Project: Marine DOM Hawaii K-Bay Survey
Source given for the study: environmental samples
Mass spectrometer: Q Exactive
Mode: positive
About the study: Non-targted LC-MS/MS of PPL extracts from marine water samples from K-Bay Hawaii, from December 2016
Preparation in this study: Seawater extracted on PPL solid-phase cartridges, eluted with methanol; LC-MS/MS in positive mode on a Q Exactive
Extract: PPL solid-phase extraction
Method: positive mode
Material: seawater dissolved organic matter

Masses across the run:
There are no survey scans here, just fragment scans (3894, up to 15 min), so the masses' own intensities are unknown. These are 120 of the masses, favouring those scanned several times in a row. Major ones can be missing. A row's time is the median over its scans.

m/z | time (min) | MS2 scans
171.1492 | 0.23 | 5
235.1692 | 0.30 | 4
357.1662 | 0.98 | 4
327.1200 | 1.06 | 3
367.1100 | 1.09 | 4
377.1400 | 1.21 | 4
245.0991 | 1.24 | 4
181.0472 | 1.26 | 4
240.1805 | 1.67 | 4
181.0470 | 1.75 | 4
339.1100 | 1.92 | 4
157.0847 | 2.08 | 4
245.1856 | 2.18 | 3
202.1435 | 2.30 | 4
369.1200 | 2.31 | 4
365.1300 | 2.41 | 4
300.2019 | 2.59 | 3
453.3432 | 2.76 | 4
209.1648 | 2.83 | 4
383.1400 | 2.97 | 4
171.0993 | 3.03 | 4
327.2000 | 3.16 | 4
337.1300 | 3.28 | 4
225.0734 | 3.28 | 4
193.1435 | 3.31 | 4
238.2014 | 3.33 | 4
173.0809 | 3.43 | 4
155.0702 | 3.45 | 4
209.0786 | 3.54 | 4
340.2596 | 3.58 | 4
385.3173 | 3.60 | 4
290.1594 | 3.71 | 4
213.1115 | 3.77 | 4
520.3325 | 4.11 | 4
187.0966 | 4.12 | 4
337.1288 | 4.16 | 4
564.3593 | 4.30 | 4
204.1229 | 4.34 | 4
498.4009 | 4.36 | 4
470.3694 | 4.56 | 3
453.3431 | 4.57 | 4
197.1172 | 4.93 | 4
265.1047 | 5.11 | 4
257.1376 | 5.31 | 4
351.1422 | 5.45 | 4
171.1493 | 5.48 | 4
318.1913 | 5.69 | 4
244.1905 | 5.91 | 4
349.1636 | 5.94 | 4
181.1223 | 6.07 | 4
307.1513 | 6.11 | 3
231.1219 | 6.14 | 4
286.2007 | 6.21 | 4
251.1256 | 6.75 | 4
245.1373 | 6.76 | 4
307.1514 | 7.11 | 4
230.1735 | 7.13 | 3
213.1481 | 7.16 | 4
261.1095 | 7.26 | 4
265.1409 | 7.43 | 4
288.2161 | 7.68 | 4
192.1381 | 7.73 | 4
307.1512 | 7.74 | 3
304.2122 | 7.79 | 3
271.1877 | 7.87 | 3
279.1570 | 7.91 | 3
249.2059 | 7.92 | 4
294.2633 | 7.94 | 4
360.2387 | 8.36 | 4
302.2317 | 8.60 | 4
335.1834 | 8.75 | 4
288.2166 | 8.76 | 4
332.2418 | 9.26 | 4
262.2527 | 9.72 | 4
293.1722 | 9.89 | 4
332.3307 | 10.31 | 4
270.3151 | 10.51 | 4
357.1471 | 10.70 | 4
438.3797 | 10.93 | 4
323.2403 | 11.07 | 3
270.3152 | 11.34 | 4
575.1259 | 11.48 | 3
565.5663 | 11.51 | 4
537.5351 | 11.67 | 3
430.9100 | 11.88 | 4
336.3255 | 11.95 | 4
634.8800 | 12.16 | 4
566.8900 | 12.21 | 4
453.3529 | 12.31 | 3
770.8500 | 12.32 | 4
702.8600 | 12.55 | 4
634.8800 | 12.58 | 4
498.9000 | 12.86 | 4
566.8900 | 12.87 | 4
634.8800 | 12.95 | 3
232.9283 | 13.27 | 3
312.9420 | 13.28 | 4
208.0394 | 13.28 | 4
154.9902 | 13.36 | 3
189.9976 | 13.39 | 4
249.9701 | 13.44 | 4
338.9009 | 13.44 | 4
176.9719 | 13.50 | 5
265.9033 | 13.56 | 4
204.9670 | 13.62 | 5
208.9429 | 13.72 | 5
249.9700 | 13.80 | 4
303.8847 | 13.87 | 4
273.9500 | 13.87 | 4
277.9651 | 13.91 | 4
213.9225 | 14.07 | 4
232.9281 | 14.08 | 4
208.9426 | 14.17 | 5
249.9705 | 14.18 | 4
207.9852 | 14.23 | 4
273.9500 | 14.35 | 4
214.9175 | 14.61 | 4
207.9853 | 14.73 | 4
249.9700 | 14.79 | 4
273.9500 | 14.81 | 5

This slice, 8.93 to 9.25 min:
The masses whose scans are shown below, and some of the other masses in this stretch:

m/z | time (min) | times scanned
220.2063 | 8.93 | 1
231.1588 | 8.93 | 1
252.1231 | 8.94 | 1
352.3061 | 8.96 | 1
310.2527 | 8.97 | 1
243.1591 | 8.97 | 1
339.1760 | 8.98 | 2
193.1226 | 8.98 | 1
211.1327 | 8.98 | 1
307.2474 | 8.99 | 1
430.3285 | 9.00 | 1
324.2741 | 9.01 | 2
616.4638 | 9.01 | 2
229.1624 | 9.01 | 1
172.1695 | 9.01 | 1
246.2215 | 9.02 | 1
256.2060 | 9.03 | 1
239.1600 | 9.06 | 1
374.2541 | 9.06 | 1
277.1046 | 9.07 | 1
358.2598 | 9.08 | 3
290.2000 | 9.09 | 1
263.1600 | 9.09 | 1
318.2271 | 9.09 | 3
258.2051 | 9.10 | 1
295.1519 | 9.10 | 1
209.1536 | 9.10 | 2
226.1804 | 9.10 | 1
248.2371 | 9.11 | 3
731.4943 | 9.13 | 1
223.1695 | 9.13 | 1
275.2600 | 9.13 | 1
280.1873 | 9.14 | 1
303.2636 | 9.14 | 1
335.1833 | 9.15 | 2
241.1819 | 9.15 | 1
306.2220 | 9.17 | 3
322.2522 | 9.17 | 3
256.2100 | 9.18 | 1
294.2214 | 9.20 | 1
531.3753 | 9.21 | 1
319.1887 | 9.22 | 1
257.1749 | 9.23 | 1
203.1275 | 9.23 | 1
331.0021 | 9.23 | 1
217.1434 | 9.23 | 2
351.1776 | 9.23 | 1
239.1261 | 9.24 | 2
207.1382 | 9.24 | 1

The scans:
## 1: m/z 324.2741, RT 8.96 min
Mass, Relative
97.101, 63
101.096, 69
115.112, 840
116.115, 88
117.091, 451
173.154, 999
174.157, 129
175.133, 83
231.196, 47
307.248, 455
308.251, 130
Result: Ion C16H38NO5+, likely [M+NH4]+ of C16H34O5; structure open. (p = 0.98).
Assigned peaks: 307.248 C16H35O5+ (loss of NH3) | 231.196 C13H27O3+ | 175.133 C9H19O3+ | 173.154 C10H21O2+ | 117.091 C6H13O2+ | 115.112 C7H15O+ | 101.096 C6H13O+ | 97.101 C7H13+
Ranked candidates for C16H34O5 [M+NH4]+: CCCCOCC(C)OCC(C)OCC(C)OCC(C)O (45%) | 3-[3-[3-(3-butoxypropoxy)propoxy]propoxy]propan-1-ol, CCCCOCCCOCCCOCCCOCCCO (16%) | 2-[2-[2-(2-butoxypropoxy)propoxy]propoxy]propan-1-ol, CCCCOC(C)COC(C)COC(C)COC(C)CO (4%) | other (35%)

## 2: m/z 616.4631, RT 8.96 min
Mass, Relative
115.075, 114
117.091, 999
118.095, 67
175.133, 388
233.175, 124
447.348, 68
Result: [M+NH4]+ of C30H62O11: PPG (10), CC(O)COC(C)COC(C)COC(C)COC(C)COC(C)COC(C)COC(C)COC(C)COC(C)CO, or an isomer much like it. (p = 0.94). Class: Organooxygen compounds.
Assigned peaks: 233.175 C12H25O4+ | 175.133 C9H19O3+ | 117.091 C6H13O2+ | 115.075 C6H11O2+
Ranked candidates for C30H62O11 [M+NH4]+: PPG (10), CC(O)COC(C)COC(C)COC(C)COC(C)COC(C)COC(C)COC(C)COC(C)COC(C)CO (47%) | CC(O)COC(C)COC(C)COC(C)COC(C)COCC(C)OCC(C)OCC(C)OCC(C)OCC(C)O (10%) | other (43%)

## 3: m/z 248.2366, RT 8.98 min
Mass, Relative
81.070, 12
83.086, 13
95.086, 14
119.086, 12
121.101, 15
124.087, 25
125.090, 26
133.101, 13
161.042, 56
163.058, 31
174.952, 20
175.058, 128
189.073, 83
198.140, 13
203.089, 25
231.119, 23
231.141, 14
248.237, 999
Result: Low-mass fragments fit 133.101 C10H13+, 121.101 C9H13+, 119.086 C9H11+, 95.086 C7H11+, 83.086 C6H11+, 81.070 C6H9+.

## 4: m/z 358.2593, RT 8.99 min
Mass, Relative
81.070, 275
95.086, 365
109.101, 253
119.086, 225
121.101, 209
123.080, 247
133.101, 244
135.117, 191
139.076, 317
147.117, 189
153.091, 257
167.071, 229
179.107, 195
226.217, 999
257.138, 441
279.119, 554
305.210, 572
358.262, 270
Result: Ion formula probably C19H36NO5+. (p = 0.54).
Assigned peaks: 358.262 C19H36NO5+ precursor | 305.210 C19H29O3+ (loss of 2 H2O + NH3) | 257.138 C13H21O5+ | 226.217 C14H28NO+ | 179.107 C11H15O2+ | 167.071 C9H11O3+ | 153.091 C9H13O2+ | 147.117 C11H15+ | 139.076 C8H11O2+ | 135.117 C10H15+ | 133.101 C10H13+ | 123.080 C8H11O+ | 121.101 C9H13+ | 119.086 C9H11+ | 109.101 C8H13+ | 95.086 C7H11+ | 81.070 C6H9+

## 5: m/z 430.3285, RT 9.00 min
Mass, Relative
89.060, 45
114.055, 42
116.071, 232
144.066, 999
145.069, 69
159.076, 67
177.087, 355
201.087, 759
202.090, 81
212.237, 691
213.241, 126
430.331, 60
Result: Low-mass fragments fit 159.076 C6H11N2O3+, 144.066 C6H10NO3+, 116.071 C5H10NO2+.

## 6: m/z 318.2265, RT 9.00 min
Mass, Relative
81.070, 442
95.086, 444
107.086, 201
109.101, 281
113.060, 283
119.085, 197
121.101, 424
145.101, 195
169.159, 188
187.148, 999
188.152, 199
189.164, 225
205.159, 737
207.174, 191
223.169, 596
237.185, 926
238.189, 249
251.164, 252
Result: Low-mass fragments fit 169.159 C11H21O+, 145.101 C11H13+, 121.101 C9H13+, 119.085 C9H11+, 109.101 C8H13+, 107.086 C8H11+, 95.086 C7H11+, 81.070 C6H9+. Formula candidates: C16H32NO5+, score 0.41.

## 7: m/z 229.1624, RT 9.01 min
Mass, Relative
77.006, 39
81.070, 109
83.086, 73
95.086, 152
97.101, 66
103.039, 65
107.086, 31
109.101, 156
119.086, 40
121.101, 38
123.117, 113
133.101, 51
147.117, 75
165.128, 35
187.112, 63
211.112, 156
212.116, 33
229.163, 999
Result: Ion formula probably C13H25OS+. (p = 0.67).
Assigned peaks: 229.163 C13H25OS+ precursor | 165.128 C11H17O+ | 147.117 C11H15+ | 133.101 C10H13+ | 123.117 C9H15+ | 121.101 C9H13+ | 119.086 C9H11+ | 109.101 C8H13+ | 107.086 C8H11+ | 97.101 C7H13+ | 95.086 C7H11+ | 83.086 C6H11+ | 81.070 C6H9+ | 77.006 C2H5OS+

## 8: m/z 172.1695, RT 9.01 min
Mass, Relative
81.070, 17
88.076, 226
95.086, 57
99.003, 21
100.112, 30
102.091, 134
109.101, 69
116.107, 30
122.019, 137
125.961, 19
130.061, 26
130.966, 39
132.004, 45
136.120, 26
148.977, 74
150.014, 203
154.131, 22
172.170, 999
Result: Tentatively Decanamide, CCCCCCCCCC(N)=O (C10H21NO, [M+H]+).

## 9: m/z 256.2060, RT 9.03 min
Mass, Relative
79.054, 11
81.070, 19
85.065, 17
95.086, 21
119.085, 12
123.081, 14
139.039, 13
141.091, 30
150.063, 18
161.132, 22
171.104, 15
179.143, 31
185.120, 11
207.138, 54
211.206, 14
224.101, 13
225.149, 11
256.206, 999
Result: Low-mass fragments fit 161.132 C12H17+, 119.085 C9H11+, 95.086 C7H11+, 81.070 C6H9+, 79.054 C6H7+.

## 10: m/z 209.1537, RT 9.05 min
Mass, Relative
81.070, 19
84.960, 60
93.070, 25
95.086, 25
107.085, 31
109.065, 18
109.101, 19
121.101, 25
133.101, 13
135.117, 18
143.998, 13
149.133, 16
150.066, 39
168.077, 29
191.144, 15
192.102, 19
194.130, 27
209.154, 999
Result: Ion C13H21O2+, likely [M+H]+ of C13H20O2; structure open. (p = 0.88).
Assigned peaks: 209.154 C13H21O2+ precursor | 194.130 C12H18O2+• | 191.144 C13H19O+ (loss of H2O) | 149.133 C11H17+ (loss of C2H4O2) | 135.117 C10H15+ (loss of C3H6O2) | 133.101 C10H13+ (loss of C3H8O2) | 121.101 C9H13+ (loss of C4H8O2) | 109.101 C8H13+ | 109.065 C7H9O+ | 107.085 C8H11+ | 95.086 C7H11+ | 93.070 C7H9+ | 81.070 C6H9+

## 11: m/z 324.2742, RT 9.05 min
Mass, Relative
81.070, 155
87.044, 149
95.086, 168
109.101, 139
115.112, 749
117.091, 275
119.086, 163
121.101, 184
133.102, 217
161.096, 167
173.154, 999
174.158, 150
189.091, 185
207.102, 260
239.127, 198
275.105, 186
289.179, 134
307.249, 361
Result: Mass differences fit NH3 to 307.249. Low-mass fragments fit 121.101 C9H13+, 119.086 C9H11+, 109.101 C8H13+, 95.086 C7H11+, 87.044 C4H7O2+, 81.070 C6H9+.

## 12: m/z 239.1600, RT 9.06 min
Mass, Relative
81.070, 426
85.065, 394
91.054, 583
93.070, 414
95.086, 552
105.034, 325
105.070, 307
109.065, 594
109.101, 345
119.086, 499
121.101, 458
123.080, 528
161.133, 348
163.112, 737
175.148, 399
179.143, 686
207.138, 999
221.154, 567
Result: No annotation.

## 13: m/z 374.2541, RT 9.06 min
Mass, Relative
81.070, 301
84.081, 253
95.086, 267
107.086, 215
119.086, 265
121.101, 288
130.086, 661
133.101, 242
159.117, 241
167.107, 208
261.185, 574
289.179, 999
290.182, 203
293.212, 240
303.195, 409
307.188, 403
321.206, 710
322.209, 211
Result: Composition C19H36NO6+; not identified further. (p = 0.99).
Assigned peaks: 321.206 C19H29O4+ (loss of 2 H2O + NH3) | 303.195 C19H27O3+ | 293.212 C18H29O3+ | 289.179 C18H25O3+ | 261.185 C17H25O2+ | 167.107 C10H15O2+ | 159.117 C12H15+ | 133.101 C10H13+ | 121.101 C9H13+ | 119.086 C9H11+ | 107.086 C8H11+ | 95.086 C7H11+ | 81.070 C6H9+

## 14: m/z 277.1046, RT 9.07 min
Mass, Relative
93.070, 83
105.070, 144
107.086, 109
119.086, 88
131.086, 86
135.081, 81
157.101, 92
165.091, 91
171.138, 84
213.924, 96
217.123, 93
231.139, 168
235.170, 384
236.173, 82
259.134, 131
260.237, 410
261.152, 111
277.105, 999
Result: Ion formula probably C13H18NaO5+. Another ion of the same compound would help confirm this.

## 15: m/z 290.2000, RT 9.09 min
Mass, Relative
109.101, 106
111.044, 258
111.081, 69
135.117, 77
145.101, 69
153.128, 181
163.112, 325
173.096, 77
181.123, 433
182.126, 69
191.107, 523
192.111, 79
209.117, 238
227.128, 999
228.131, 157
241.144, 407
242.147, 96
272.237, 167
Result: Low-mass fragments fit 153.128 C10H17O+, 109.101 C8H13+.

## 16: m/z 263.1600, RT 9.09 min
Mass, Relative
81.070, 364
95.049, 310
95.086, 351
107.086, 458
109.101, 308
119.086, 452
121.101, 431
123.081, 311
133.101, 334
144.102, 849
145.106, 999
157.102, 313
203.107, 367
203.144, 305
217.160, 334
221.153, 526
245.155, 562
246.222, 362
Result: Low-mass fragments fit 144.102 C7H14NO2+, 121.101 C9H13+, 119.086 C9H11+, 95.086 C7H11+, 95.049 C6H7O+, 81.070 C6H9+.

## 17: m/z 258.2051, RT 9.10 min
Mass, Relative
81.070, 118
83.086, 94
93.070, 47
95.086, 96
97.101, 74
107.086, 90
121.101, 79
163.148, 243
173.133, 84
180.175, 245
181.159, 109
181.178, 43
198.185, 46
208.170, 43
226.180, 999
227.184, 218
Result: Ion C14H28NO3+, likely [M+H]+ of C14H27NO3; structure open. (p = 0.99). Class: Fatty Acyls.
Assigned peaks: 226.180 C13H24NO2+ (loss of CH4O) | 208.170 C13H22NO+ | 198.185 C12H24NO+ (loss of C2H4O2) | 181.159 C12H21O+ (loss of C2H7NO2) | 180.175 C12H22N+ (loss of C2H6O3) | 173.133 C13H17+ | 163.148 C12H19+ | 121.101 C9H13+ | 107.086 C8H11+ | 97.101 C7H13+ | 95.086 C7H11+ | 93.070 C7H9+ | 83.086 C6H11+ | 81.070 C6H9+
Ranked candidates for C14H27NO3 [M+H]+: COC(=O)CCCCCCCCCCCC(N)=O (in silico) (9%) | 14-amino-14-oxotetradecanoic acid, NC(=O)CCCCCCCCCCCCC(=O)O (in silico) (3%) | other (88%)

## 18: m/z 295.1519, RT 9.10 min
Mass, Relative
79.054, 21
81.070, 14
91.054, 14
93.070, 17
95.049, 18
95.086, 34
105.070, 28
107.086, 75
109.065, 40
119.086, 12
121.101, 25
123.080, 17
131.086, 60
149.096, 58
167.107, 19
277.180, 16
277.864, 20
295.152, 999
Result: Ion C14H24NaO5+, likely [M+Na]+ of C14H24O5; structure open. Another ion of the same compound would help confirm this. (p = 0.78).
Assigned peaks: 295.152 C14H24NaO5+ precursor | 167.107 C10H15O2+ | 149.096 C10H13O+ | 131.086 C10H11+ | 123.080 C8H11O+ | 121.101 C9H13+ | 119.086 C9H11+ | 109.065 C7H9O+ | 107.086 C8H11+ | 105.070 C8H9+ | 95.086 C7H11+ | 95.049 C6H7O+ | 93.070 C7H9+ | 91.054 C7H7+ | 81.070 C6H9+ | 79.054 C6H7+

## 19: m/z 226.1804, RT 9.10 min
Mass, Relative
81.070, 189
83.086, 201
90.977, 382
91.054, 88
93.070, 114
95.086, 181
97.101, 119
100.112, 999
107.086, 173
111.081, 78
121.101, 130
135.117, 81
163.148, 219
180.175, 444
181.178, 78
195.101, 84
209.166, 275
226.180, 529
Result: Appears at about the same time as scan 10, and together they fit one molecule, C13H20O2, as [M+H]+ there and [M+NH4]+ here. So this ion is probably C13H24NO2+.
Assigned peaks: 226.180 C13H24NO2+ precursor | 180.175 C12H22N+ (loss of CH2O2) | 163.148 C12H19+ (loss of CH5NO2) | 135.117 C10H15+ (loss of C3H9NO2) | 121.101 C9H13+ | 111.081 C7H11O+ | 107.086 C8H11+ | 100.112 C6H14N+ | 97.101 C7H13+ | 95.086 C7H11+ | 93.070 C7H9+ | 91.054 C7H7+ | 83.086 C6H11+ | 81.070 C6H9+

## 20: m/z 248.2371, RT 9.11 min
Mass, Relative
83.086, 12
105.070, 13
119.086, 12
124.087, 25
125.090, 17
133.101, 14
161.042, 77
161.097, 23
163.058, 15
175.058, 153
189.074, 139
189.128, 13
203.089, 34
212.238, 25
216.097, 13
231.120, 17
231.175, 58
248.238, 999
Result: Low-mass fragments fit 133.101 C10H13+, 119.086 C9H11+, 105.070 C8H9+, 83.086 C6H11+.

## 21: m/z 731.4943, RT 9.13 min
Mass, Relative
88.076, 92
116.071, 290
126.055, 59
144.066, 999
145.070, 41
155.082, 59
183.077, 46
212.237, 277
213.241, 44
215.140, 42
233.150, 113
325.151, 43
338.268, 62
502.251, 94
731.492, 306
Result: Low-mass fragments fit 155.082 C7H11N2O2+, 144.066 C6H10NO3+, 116.071 C5H10NO2+, 88.076 C4H10NO+.

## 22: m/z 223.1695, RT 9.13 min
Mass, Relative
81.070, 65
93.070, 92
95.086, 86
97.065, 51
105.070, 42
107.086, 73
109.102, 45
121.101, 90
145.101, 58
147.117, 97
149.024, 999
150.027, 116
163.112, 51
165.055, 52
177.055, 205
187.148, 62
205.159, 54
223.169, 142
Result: Composition C14H23O2+; not identified further. Much of the strong signal is not assigned to this ion.

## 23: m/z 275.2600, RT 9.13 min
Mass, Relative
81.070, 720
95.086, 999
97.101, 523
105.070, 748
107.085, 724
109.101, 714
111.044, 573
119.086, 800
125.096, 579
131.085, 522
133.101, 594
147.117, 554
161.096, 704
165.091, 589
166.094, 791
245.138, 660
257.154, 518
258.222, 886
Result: Not annotated.

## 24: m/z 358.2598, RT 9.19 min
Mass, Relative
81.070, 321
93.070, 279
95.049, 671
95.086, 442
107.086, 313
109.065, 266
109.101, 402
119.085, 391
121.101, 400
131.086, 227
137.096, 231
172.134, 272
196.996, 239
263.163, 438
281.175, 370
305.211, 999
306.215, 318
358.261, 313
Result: Ion formula probably C19H36NO5+. (p = 0.54).
Assigned peaks: 358.261 C19H36NO5+ precursor | 305.211 C19H29O3+ (loss of 2 H2O + NH3) | 281.175 C16H25O4+ | 263.163 C16H23O3+ | 172.134 C9H18NO2+ | 137.096 C9H13O+ | 131.086 C10H11+ | 121.101 C9H13+ | 119.085 C9H11+ | 109.101 C8H13+ | 109.065 C7H9O+ | 107.086 C8H11+ | 95.086 C7H11+ | 95.049 C6H7O+ | 93.070 C7H9+ | 81.070 C6H9+

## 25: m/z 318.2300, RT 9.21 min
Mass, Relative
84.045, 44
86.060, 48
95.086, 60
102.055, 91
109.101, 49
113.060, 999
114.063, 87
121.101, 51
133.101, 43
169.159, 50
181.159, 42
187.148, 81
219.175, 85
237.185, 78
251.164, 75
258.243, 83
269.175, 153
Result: Low-mass fragments fit 102.055 C4H8NO2+, 95.086 C7H11+.

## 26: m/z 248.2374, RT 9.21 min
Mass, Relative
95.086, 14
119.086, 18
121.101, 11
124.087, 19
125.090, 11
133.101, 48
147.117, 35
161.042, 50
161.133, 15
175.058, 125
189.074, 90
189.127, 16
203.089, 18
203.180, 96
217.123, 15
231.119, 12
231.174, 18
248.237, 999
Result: Mass differences fit C2H7N to 203.180. Low-mass fragments fit 161.133 C12H17+, 147.117 C11H15+, 133.101 C10H13+, 121.101 C9H13+, 119.086 C9H11+, 95.086 C7H11+.

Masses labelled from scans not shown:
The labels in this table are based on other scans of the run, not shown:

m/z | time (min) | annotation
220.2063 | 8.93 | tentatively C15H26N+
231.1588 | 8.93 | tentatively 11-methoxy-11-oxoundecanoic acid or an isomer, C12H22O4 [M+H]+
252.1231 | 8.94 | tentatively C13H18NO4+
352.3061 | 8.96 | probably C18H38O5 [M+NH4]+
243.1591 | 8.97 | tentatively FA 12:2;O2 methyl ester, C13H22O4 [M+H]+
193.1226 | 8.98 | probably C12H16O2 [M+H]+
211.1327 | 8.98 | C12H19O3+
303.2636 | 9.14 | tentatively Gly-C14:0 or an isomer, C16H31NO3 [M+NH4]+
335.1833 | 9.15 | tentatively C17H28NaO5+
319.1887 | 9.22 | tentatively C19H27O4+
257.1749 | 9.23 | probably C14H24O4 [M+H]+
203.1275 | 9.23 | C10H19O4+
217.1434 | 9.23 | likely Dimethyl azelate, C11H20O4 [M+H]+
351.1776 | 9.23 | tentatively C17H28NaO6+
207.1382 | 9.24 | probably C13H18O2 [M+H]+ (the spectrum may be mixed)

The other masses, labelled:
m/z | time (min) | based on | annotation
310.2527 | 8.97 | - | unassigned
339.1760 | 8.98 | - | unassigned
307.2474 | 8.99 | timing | probably [M+H]+ of the molecule that gives 324.2741 (C16H34O5)
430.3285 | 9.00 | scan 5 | unassigned
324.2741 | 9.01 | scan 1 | probably C16H34O5 [M+NH4]+
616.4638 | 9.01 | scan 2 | PPG (10) or an isomer, C30H62O11 [M+NH4]+, usually a lab contaminant
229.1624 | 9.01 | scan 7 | tentatively C13H25OS+
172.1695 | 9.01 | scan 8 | tentatively Decanamide, C10H21NO [M+H]+
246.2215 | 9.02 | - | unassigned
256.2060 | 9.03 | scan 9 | unassigned
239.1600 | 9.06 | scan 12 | unassigned
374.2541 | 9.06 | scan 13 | C19H36NO6+
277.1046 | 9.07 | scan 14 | tentatively C13H18NaO5+
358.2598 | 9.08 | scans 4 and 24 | tentatively C19H36NO5+
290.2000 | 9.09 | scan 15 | unassigned
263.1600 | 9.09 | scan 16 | unassigned
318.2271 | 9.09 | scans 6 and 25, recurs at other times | unassigned (perhaps background, or a peak's tail)
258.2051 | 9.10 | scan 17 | probably C14H27NO3 [M+H]+
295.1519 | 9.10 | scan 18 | probably C14H24O5 [M+Na]+
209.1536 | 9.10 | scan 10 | probably C13H20O2 [M+H]+
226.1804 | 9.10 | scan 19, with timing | probably [M+NH4]+ of the molecule that gives 209.1536 (C13H20O2)
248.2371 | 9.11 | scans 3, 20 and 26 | unassigned
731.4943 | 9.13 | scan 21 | unassigned
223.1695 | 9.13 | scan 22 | probably C14H23O2+ (the spectrum may be mixed)
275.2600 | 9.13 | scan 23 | unassigned
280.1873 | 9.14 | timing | probably [M+Na]+ of the molecule that gives 258.2051 (C14H27NO3)
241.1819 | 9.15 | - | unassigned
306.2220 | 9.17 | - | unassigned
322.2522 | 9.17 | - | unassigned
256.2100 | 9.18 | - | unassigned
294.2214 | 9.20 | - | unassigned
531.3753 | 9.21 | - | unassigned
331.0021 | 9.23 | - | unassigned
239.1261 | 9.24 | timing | probably [M+Na]+ of the molecule that gives 217.1434 (likely Dimethyl azelate)

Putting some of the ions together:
- At 9.01 min, 2 masses probably come from one molecule, C16H34O5: 324.2741 [M+NH4]+ and 307.2474 [M+H]+.
- At 9.10 min, 2 masses probably come from one molecule, C14H27NO3: 258.2051 [M+H]+ and 280.1873 [M+Na]+.
- At 9.10 min, 2 masses probably come from one molecule, C13H20O2: 209.1536 [M+H]+ and 226.1804 [M+NH4]+.
- At 9.23 min, 2 masses probably come from one molecule, likely Dimethyl azelate (C11H20O4): 217.1434 [M+H]+ and 239.1261 [M+Na]+.